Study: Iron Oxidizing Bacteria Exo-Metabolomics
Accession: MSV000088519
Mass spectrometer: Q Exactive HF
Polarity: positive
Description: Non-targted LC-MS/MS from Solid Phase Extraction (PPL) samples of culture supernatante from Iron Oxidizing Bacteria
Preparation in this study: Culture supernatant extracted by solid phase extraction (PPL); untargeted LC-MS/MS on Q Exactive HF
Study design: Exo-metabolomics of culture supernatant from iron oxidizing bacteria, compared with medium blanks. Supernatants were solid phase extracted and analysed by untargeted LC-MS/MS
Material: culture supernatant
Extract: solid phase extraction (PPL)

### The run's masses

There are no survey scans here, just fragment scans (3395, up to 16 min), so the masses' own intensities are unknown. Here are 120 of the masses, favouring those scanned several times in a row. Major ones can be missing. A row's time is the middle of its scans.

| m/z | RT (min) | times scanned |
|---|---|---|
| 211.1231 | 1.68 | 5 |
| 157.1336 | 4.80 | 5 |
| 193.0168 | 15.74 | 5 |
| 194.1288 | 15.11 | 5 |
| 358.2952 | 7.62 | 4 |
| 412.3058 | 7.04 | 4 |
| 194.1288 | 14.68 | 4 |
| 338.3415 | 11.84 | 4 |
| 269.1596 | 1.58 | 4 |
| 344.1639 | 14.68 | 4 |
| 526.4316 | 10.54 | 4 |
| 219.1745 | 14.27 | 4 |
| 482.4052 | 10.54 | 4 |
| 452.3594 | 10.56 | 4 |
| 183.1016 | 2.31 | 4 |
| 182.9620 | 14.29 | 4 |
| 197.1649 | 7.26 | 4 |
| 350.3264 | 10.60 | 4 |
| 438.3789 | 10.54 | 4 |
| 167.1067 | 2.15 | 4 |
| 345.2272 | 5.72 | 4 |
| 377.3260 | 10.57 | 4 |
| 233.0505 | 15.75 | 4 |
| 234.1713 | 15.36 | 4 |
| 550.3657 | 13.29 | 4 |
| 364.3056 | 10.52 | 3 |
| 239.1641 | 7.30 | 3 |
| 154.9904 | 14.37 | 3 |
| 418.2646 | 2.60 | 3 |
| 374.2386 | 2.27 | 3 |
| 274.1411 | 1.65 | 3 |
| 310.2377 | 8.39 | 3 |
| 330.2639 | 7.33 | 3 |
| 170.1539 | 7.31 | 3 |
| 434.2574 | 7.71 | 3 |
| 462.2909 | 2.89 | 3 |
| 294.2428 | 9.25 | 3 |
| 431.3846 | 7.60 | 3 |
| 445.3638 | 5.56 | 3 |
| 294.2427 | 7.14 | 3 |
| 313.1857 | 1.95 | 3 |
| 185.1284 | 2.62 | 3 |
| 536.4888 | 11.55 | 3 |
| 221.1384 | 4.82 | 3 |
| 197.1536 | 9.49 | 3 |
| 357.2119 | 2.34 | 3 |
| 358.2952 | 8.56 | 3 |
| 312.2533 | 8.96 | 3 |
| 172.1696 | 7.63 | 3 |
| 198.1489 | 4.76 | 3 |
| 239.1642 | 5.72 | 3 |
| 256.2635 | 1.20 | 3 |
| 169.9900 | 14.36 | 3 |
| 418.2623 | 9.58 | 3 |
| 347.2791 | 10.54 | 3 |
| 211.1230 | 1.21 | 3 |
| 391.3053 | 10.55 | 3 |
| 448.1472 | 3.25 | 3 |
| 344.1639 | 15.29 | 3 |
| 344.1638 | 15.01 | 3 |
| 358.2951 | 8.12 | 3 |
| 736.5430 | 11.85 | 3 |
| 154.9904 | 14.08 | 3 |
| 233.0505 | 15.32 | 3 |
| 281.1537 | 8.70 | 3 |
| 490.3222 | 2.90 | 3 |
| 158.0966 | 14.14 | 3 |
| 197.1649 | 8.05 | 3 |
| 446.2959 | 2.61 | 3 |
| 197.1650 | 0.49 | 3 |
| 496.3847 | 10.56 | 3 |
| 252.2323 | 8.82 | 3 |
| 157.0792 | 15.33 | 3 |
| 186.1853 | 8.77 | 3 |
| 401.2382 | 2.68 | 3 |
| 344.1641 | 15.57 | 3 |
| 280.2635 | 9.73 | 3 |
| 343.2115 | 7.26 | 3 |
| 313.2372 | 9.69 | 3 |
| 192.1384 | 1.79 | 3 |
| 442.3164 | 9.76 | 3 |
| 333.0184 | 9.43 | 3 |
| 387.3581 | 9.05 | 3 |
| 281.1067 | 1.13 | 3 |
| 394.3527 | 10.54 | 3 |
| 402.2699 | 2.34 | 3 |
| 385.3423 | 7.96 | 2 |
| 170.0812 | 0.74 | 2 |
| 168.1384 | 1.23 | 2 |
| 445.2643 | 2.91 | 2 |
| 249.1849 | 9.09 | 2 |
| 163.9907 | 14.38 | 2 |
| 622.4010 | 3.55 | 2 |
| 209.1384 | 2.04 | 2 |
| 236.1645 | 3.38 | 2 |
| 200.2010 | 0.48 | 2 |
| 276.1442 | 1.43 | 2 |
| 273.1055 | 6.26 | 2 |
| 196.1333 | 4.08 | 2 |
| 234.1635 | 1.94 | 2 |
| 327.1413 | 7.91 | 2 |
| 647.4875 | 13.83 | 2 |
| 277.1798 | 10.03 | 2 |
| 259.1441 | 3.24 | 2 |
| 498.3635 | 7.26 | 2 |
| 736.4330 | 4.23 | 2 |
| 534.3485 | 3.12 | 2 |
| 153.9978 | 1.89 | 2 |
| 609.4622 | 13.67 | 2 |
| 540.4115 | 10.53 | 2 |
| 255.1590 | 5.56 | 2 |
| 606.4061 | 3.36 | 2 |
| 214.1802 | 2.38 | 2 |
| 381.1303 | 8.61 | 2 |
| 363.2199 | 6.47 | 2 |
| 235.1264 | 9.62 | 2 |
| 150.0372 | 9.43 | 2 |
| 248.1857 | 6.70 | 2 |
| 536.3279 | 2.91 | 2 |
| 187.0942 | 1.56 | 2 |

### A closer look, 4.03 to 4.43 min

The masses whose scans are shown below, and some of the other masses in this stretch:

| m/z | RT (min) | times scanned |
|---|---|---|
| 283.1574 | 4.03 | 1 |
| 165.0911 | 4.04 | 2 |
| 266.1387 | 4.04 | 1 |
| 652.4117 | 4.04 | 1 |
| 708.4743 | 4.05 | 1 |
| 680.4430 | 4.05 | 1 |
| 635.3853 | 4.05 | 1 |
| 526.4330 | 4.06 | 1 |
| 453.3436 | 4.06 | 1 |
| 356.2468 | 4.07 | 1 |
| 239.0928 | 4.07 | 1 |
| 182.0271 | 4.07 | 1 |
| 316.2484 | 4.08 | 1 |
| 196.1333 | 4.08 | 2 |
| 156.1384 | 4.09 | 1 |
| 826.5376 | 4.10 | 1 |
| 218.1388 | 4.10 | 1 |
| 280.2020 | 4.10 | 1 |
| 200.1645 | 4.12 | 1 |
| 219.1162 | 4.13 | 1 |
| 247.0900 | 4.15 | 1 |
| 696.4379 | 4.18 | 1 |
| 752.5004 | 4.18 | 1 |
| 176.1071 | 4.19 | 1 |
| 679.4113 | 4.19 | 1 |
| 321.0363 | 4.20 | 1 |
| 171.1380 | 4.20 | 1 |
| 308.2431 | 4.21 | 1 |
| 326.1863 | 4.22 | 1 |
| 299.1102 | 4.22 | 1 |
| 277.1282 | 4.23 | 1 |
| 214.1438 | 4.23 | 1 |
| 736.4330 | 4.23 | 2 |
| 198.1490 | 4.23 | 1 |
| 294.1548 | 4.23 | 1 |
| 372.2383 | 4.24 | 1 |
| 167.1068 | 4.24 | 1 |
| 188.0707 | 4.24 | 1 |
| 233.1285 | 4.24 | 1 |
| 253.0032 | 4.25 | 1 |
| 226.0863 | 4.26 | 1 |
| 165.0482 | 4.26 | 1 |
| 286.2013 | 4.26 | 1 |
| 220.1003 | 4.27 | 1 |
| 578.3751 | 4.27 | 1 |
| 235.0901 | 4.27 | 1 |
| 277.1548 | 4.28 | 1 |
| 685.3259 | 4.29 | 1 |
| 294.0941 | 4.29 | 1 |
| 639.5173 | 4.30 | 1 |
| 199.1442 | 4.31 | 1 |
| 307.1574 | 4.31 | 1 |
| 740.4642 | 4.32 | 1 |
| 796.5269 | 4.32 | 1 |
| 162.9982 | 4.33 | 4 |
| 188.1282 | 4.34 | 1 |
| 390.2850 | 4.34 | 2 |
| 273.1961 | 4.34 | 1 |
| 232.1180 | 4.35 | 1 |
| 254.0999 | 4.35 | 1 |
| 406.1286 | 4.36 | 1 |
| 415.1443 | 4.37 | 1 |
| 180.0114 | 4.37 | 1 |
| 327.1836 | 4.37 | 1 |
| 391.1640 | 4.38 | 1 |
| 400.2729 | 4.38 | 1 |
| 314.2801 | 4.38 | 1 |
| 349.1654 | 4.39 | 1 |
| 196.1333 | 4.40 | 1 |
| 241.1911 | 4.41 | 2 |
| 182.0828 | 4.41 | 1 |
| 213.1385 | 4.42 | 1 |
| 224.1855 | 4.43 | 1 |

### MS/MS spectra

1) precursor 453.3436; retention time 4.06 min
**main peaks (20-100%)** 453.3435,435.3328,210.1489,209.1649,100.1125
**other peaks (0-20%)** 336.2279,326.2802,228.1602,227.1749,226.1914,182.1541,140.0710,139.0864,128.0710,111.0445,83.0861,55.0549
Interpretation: The ion is C24H45N4O4+. Estimated probability 1.00.
Fragment ions:
453.3435 = C24H45N4O4+ precursor
326.2802 = C18H36N3O2+
228.1602 = C12H22NO3+
226.1914 = C12H24N3O+
210.1489 = C12H20NO2+
209.1649 = C12H21N2O+
182.1541 = C11H20NO+
140.0710 = C7H10NO2+
139.0864 = C7H11N2O+
128.0710 = C6H10NO2+
111.0445 = C6H7O2+
100.1125 = C6H14N+
83.0861 = C6H11+
55.0549 = C4H7+

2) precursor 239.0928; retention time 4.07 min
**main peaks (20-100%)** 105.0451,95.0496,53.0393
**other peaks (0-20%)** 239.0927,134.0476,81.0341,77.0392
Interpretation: Likely formula C13H10N4O ([M+H]+, ion C13H11N4O+). Estimated probability 0.86.
Fragment ions:
239.0927 = C13H11N4O+ precursor
105.0451 = C6H5N2+
95.0496 = C6H7O+
81.0341 = C5H5O+
77.0392 = C6H5+
53.0393 = C4H5+

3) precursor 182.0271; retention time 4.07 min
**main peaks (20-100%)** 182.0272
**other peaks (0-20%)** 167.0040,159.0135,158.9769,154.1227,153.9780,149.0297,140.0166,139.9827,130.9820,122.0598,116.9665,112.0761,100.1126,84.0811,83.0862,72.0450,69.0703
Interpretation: Mass differences fit C2H2O to 140.0166.

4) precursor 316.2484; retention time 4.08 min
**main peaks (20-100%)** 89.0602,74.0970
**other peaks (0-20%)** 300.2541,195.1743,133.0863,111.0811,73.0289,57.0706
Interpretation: Ion formula probably C17H34NO4+. Estimated probability 0.76.
Fragment ions:
195.1743 = C13H23O+
111.0811 = C7H11O+
74.0970 = C4H12N+
73.0289 = C3H5O2+
57.0706 = C4H9+

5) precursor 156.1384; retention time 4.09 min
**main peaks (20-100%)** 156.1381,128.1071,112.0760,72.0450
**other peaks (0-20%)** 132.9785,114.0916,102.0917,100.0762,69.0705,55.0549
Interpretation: The ion is C9H18NO+. Possibly formed in the source. Estimated probability 0.99.
Fragment ions:
156.1381 = C9H18NO+ precursor
128.1071 = C7H14NO+
114.0916 = C6H12NO+
112.0760 = C6H10NO+
102.0917 = C5H12NO+
100.0762 = C5H10NO+
72.0450 = C3H6NO+
69.0705 = C5H9+
55.0549 = C4H7+

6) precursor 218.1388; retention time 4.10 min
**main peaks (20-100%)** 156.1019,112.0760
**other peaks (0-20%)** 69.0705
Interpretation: The ion is C10H20NO4+. Estimated probability 1.00.
Fragment ions:
156.1019 = C8H14NO2+
112.0760 = C6H10NO+
69.0705 = C5H9+

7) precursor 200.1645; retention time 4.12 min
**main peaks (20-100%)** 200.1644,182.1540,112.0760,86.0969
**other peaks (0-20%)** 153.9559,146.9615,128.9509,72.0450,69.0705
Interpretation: Likely formula C11H21NO2 ([M+H]+, ion C11H22NO2+). Estimated probability 0.84.
Fragment ions:
200.1644 = C11H22NO2+ precursor
182.1540 = C11H20NO+
112.0760 = C6H10NO+
86.0969 = C5H12N+
72.0450 = C3H6NO+
69.0705 = C5H9+

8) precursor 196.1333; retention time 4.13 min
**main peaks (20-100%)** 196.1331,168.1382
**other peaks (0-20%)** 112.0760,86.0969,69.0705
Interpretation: The ion is C11H18NO2+. Estimated probability 1.00.
Fragment ions:
196.1331 = C11H18NO2+ precursor
168.1382 = C10H18NO+
112.0760 = C6H10NO+
86.0969 = C5H12N+
69.0705 = C5H9+

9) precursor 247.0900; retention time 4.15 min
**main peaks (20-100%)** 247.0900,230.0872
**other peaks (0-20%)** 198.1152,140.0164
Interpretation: Likely formula C13H14N2OS ([M+H]+, ion C13H15N2OS+). Estimated probability 0.94.
Fragment ions:
247.0900 = C13H15N2OS+ precursor
230.0872 = C13H14N2S+•
140.0164 = C6H6NOS+

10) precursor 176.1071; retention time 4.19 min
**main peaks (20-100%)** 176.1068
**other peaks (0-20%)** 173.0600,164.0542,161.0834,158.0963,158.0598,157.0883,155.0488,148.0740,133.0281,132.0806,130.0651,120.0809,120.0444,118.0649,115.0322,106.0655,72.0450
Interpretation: The ion is C11H14NO+. Estimated probability 1.00.
Fragment ions:
176.1068 = C11H14NO+ precursor
161.0834 = C10H11NO+•
158.0963 = C11H12N+
157.0883 = C11H11N+•
132.0806 = C9H10N+
130.0651 = C9H8N+
120.0809 = C8H10N+
120.0444 = C7H6NO+
118.0649 = C8H8N+
106.0655 = C7H8N+
72.0450 = C3H6NO+

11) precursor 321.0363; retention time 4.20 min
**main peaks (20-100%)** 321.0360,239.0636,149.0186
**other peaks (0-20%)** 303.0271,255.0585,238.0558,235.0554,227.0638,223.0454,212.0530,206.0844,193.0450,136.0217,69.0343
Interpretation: Likely formula C14H12N2O3S2 ([M+H]+, ion C14H13N2O3S2+). Estimated probability 0.85.
Fragment ions:
321.0360 = C14H13N2O3S2+ precursor
303.0271 = C14H11N2O2S2+
255.0585 = C14H11N2OS+
239.0636 = C14H11N2S+
238.0558 = C14H10N2S+•
227.0638 = C13H11N2S+
223.0454 = C14H9NS+•
212.0530 = C13H10NS+
136.0217 = C7H6NS+
69.0343 = C4H5O+

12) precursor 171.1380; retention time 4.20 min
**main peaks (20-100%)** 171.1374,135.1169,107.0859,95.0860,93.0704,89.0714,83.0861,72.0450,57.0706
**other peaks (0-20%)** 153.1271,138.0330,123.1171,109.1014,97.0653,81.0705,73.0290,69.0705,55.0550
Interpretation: Likely formula C10H18O2 ([M+H]+, ion C10H19O2+). Estimated probability 0.93.
Candidates for C10H18O2 [M+H]+, with the chance of each:
3-hexenyl butyrate, CCC=CCCOC(=O)CCC (23%)
delta-Decalactone, CCCCCC1CCCC(=O)O1 (10%)
Citronellic acid, CC(C)=CCCC(C)CC(=O)O (6%)
3Z-Hexenyl isobutyrate, CCC=CCCOC(=O)C(C)C (4%)
other (57%)
Fragment ions:
171.1374 = C10H19O2+ precursor
153.1271 = C10H17O+
135.1169 = C10H15+
123.1171 = C9H15+
109.1014 = C8H13+
107.0859 = C8H11+
97.0653 = C6H9O+
95.0860 = C7H11+
93.0704 = C7H9+
83.0861 = C6H11+
81.0705 = C6H9+
73.0290 = C3H5O2+
69.0705 = C5H9+
57.0706 = C4H9+
55.0550 = C4H7+

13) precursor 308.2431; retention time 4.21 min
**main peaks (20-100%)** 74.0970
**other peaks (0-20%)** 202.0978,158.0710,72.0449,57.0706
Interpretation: Ranked ion formulas (unconfirmed): C15H34NO5+, score 0.80. Low-mass fragments fit 74.0970 C4H12N+, 72.0449 C3H6NO+.

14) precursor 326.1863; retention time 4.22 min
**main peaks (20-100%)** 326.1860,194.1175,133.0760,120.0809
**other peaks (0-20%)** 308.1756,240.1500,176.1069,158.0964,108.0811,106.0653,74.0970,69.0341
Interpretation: Likely formula C19H23N3O2 ([M+H]+, ion C19H24N3O2+). Estimated probability 0.95.
Fragment ions:
326.1860 = C19H24N3O2+ precursor
308.1756 = C19H22N3O+
240.1500 = C15H18N3+
194.1175 = C11H16NO2+
176.1069 = C11H14NO+
158.0964 = C11H12N+
133.0760 = C8H9N2+
120.0809 = C8H10N+
108.0811 = C7H10N+
106.0653 = C7H8N+
74.0970 = C4H12N+
69.0341 = C4H5O+

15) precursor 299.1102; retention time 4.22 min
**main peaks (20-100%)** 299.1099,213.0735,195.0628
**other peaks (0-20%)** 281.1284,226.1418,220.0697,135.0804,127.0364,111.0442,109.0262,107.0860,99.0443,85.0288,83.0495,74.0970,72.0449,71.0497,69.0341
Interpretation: Tentatively 3R-[3R-(3R-Hydroxybutyryloxy)-butyryloxy)buteric acid, CC(O)CC(=O)OC(C)CC(=O)OC(C)CC(=O)O (C12H20O7, [M+Na]+). Estimated probability 0.68.
Candidates for C12H20O7 [M+Na]+, with the chance of each:
3R-[3R-(3R-Hydroxybutyryloxy)-butyryloxy)buteric acid, CC(O)CC(=O)OC(C)CC(=O)OC(C)CC(=O)O (68%)
other (32%)
Fragment ions:
299.1099 = C12H20NaO7+ precursor
213.0735 = C8H14NaO5+
195.0628 = C8H12NaO4+
135.0804 = C9H11O+
127.0364 = C4H8NaO3+
111.0442 = C6H7O2+
109.0262 = C4H6NaO2+
107.0860 = C8H11+
99.0443 = C5H7O2+
85.0288 = C4H5O2+
83.0495 = C5H7O+
71.0497 = C4H7O+
69.0341 = C4H5O+

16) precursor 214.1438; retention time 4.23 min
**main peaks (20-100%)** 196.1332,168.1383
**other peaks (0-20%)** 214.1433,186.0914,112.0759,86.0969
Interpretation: Likely formula C11H19NO3 ([M+H]+, ion C11H20NO3+). Estimated probability 0.97.
Candidates for C11H19NO3 [M+H]+, with the chance of each:
6-oxo-6-piperidin-1-ylhexanoic acid, O=C(O)CCCCC(=O)N1CCCCC1 (in silico) (10%)
other (90%)
Fragment ions:
214.1433 = C11H20NO3+ precursor
196.1332 = C11H18NO2+
168.1383 = C10H18NO+
112.0759 = C6H10NO+
86.0969 = C5H12N+

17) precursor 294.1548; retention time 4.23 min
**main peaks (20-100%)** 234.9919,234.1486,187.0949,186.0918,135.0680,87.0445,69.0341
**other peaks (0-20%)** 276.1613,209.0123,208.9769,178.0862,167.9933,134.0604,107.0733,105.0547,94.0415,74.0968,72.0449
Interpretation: Elutes with scan 15, and together they fit one molecule, C12H20O7, as [M+Na]+ there and [M+NH4]+ here. So this ion is probably C12H24NO7+.

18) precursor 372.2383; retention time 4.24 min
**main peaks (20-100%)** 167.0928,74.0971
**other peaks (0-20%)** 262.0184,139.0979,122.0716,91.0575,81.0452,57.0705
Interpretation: Low-mass fragments fit 167.0928 C7H11N4O+, 139.0979 C6H11N4+, 81.0452 C4H5N2+, 74.0971 C4H12N+, 57.0705 C4H9+.

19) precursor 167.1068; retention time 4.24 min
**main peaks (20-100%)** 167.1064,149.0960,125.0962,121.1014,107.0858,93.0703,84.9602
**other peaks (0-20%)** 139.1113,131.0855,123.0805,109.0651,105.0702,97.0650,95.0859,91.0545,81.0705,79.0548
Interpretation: The ion is C10H15O2+. Estimated probability 1.00.
Fragment ions:
167.1064 = C10H15O2+ precursor
149.0960 = C10H13O+
139.1113 = C9H15O+
131.0855 = C10H11+
125.0962 = C8H13O+
123.0805 = C8H11O+
121.1014 = C9H13+
109.0651 = C7H9O+
107.0858 = C8H11+
105.0702 = C8H9+
97.0650 = C6H9O+
95.0859 = C7H11+
93.0703 = C7H9+
91.0545 = C7H7+
81.0705 = C6H9+
79.0548 = C6H7+

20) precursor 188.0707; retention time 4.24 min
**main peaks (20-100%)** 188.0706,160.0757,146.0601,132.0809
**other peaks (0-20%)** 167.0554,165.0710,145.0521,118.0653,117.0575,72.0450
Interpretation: The ion is C11H10NO2+. Possibly formed in the source. Estimated probability 1.00.
Fragment ions:
188.0706 = C11H10NO2+ precursor
160.0757 = C10H10NO+
146.0601 = C9H8NO+
132.0809 = C9H10N+
118.0653 = C8H8N+
72.0450 = C3H6NO+

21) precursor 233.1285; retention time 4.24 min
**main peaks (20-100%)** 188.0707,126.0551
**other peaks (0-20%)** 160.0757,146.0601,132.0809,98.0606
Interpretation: Likely formula C13H16N2O2 ([M+H]+, ion C13H17N2O2+). Estimated probability 0.94. Class: Benzene and substituted derivatives.
Candidates for C13H16N2O2 [M+H]+, with the chance of each:
Cc1ccc(NC(=O)C=CC(=O)N(C)C)cc1 (in silico) (10%)
other (90%)
Fragment ions:
188.0707 = C11H10NO2+
160.0757 = C10H10NO+
146.0601 = C9H8NO+
132.0809 = C9H10N+
126.0551 = C6H8NO2+
98.0606 = C5H8NO+

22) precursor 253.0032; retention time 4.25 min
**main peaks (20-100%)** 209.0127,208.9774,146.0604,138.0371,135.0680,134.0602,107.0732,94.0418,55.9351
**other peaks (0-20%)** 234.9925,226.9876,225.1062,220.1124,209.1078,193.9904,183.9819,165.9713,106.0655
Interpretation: Mass differences fit H2O to 234.9925.

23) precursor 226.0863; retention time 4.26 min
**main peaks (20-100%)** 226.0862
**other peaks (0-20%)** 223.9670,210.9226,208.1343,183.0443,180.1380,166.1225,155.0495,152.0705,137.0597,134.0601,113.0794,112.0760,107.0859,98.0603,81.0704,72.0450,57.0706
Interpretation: The ion is C14H12NO2+. Estimated probability 0.98.
Fragment ions:
226.0862 = C14H12NO2+ precursor
183.0443 = C12H7O2+
155.0495 = C11H7O+
137.0597 = C8H9O2+
134.0601 = C8H8NO+
72.0450 = C3H6NO+

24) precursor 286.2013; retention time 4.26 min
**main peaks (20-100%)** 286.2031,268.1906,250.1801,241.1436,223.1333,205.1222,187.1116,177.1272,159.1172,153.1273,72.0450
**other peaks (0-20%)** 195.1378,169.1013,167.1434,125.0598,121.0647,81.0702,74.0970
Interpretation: The ion is C15H28NO4+. Estimated probability 1.00.
Fragment ions:
286.2031 = C15H28NO4+ precursor
268.1906 = C15H26NO3+
250.1801 = C15H24NO2+
241.1436 = C13H21O4+
223.1333 = C13H19O3+
205.1222 = C13H17O2+
195.1378 = C12H19O2+
187.1116 = C13H15O+
177.1272 = C12H17O+
169.1013 = C13H13+
167.1434 = C11H19O+
159.1172 = C12H15+
153.1273 = C10H17O+
125.0598 = C7H9O2+
121.0647 = C8H9O+
81.0702 = C6H9+
74.0970 = C4H12N+
72.0450 = C3H6NO+

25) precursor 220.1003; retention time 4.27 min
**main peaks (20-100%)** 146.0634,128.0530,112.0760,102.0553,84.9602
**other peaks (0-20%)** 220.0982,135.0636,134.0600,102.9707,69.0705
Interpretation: Likely formula C9H17NO3S ([M+H]+, ion C9H18NO3S+). Estimated probability 0.78.
Fragment ions:
220.0982 = C9H18NO3S+ precursor
146.0634 = C6H12NOS+
134.0600 = C8H8NO+
128.0530 = C6H10NS+
112.0760 = C6H10NO+
102.0553 = C4H8NO2+
69.0705 = C5H9+

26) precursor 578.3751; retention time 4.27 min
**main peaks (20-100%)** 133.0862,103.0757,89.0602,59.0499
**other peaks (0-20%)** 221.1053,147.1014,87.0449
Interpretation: [M+NH4]+ of C25H52O13, probably COCCOCCOCCOCCOCCOCCOCCOCCOCCOCCOCCOCCO. Estimated probability 0.72. Class: Organooxygen compounds.
Candidates for C25H52O13 [M+NH4]+, with the chance of each:
COCCOCCOCCOCCOCCOCCOCCOCCOCCOCCOCCOCCO (72%)
other (28%)
Fragment ions:
221.1053 = C12H15NO3+•
147.1014 = C7H15O3+
133.0862 = C6H13O3+
103.0757 = C5H11O2+
89.0602 = C4H9O2+
87.0449 = C4H7O2+
59.0499 = C3H7O+

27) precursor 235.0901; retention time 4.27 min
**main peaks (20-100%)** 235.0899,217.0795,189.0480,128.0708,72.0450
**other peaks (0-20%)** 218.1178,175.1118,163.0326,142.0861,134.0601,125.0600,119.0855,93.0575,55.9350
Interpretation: Mass differences fit H2O to 217.0795, C2H6O to 189.0480. Low-mass fragments fit 134.0601 C8H8NO+, 72.0450 C3H6NO+.

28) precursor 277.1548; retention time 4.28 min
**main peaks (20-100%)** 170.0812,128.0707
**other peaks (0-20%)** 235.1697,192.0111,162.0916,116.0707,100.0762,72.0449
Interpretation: Likely formula C15H20N2O3 ([M+H]+, ion C15H21N2O3+). Estimated probability 0.93.
Fragment ions:
170.0812 = C8H12NO3+
162.0916 = C10H12NO+
128.0707 = C6H10NO2+
116.0707 = C5H10NO2+
100.0762 = C5H10NO+
72.0449 = C3H6NO+

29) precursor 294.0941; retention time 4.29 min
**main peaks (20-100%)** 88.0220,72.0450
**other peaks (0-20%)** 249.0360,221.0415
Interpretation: Ranked ion formulas (unconfirmed): C10H20N3O3S2+, score 0.08. Mass differences fit C2H7N to 249.0360. Low-mass fragments fit 72.0450 C3H6NO+.

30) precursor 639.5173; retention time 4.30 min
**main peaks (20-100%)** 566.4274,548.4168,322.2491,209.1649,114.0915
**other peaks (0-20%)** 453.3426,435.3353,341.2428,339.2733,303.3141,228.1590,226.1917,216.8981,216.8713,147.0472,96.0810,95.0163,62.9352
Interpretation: Low-mass fragments fit 114.0915 C6H12NO+, 96.0810 C6H10N+.

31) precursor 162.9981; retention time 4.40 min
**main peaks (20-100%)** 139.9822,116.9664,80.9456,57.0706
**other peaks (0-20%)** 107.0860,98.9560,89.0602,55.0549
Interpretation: Reads as inorganic or metal-containing ion. Estimated probability 0.80.

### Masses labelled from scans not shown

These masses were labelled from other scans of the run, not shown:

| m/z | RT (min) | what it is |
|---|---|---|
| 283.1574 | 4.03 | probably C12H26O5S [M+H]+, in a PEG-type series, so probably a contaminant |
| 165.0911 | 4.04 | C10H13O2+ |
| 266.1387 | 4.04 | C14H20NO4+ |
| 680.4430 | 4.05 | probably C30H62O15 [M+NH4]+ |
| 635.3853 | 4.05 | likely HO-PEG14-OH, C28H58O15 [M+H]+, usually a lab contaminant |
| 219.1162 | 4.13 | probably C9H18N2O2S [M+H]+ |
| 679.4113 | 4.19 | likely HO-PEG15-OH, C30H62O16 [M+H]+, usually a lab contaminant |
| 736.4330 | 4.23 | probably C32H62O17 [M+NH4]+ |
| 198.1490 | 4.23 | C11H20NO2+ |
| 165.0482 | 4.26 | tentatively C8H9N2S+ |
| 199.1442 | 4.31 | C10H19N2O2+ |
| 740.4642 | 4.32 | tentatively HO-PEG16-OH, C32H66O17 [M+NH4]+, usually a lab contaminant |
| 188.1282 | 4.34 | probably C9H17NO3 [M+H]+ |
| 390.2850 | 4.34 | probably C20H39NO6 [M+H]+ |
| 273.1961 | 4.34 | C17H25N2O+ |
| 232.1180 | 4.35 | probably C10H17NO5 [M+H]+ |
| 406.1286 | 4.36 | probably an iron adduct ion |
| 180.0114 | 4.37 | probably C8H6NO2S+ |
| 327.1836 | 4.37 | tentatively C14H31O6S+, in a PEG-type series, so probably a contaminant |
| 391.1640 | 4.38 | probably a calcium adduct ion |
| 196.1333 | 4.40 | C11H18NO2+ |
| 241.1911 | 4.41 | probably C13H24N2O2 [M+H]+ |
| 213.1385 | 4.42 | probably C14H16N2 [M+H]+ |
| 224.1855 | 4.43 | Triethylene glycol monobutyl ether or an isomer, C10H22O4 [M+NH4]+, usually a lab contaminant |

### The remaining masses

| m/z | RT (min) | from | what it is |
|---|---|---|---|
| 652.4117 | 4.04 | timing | probably [M+NH4]+ of the molecule that gives 635.3853 (likely HO-PEG14-OH), usually a lab contaminant |
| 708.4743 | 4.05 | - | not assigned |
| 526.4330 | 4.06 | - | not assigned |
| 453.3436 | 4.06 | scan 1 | C24H45N4O4+ |
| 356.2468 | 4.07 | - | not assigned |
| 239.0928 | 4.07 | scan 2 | probably C13H10N4O [M+H]+ |
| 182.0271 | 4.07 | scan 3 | not assigned |
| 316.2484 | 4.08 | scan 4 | tentatively C17H34NO4+ |
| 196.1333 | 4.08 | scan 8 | C11H18NO2+ |
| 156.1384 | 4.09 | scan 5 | C9H18NO+ |
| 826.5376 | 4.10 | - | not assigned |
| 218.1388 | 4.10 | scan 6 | C10H20NO4+ |
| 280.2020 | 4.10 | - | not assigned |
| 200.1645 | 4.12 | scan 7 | probably C11H21NO2 [M+H]+ |
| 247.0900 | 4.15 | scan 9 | probably C13H14N2OS [M+H]+ |
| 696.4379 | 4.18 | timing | probably [M+NH4]+ of the molecule that gives 679.4113 (likely HO-PEG15-OH), usually a lab contaminant |
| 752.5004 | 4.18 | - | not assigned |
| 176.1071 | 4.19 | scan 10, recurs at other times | C11H14NO+ (perhaps background, or a peak's tail) |
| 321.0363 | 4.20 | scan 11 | probably C14H12N2O3S2 [M+H]+ |
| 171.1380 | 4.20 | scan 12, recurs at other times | probably C10H18O2 [M+H]+ (perhaps background, or a peak's tail) |
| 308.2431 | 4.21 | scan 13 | not assigned |
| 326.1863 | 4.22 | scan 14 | probably C19H23N3O2 [M+H]+ |
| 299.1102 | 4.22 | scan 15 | tentatively 3R-[3R-(3R-Hydroxybutyryloxy)-butyryloxy)buteric acid, C12H20O7 [M+Na]+ |
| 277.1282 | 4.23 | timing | probably [M+H]+ of the molecule that gives 299.1102 (C12H20O7) |
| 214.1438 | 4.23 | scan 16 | probably C11H19NO3 [M+H]+ |
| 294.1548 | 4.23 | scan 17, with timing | probably [M+NH4]+ of the molecule that gives 299.1102 (C12H20O7) |
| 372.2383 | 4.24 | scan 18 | not assigned |
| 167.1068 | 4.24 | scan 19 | C10H15O2+ |
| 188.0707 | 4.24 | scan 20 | C11H10NO2+ |
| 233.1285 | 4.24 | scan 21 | probably C13H16N2O2 [M+H]+ |
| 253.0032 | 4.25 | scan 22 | not assigned |
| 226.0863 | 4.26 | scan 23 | C14H12NO2+ |
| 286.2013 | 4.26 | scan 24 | C15H28NO4+ |
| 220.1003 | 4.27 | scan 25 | probably C9H17NO3S [M+H]+ |
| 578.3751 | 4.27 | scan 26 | likely COCCOCCOCCOCCOCCOCCOCCOCCOCCOCCOCCOCCO, C25H52O13 [M+NH4]+, usually a lab contaminant |
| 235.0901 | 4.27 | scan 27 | not assigned |
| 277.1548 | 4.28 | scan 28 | probably C15H20N2O3 [M+H]+ |
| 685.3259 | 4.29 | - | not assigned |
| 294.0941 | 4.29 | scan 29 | not assigned |
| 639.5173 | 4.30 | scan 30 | not assigned |
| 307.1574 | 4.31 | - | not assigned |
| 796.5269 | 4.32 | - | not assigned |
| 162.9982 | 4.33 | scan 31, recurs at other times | probably an inorganic or metal-containing ion (perhaps background, or a peak's tail) |
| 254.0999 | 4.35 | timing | probably [M+Na]+ of the molecule that gives 232.1180 (C10H17NO5) |
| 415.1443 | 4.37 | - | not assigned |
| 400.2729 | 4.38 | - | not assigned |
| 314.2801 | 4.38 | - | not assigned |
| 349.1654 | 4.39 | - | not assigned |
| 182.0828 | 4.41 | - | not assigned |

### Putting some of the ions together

- At 4.05 min, 2 masses probably come from one molecule, likely HO-PEG14-OH (C28H58O15), usually a lab contaminant: 635.3853 [M+H]+ and 652.4117 [M+NH4]+.
- At 4.19 min, 2 masses probably come from one molecule, likely HO-PEG15-OH (C30H62O16), usually a lab contaminant: 679.4113 [M+H]+ and 696.4379 [M+NH4]+.
- At 4.22 min, 3 masses probably come from one molecule, tentatively 3R-[3R-(3R-Hydroxybutyryloxy)-butyryloxy)buteric acid (C12H20O7): 299.1102 [M+Na]+, 277.1282 [M+H]+ and 294.1548 [M+NH4]+.
- At 4.35 min, 2 masses probably come from one molecule, C10H17NO5: 232.1180 [M+H]+ and 254.0999 [M+Na]+.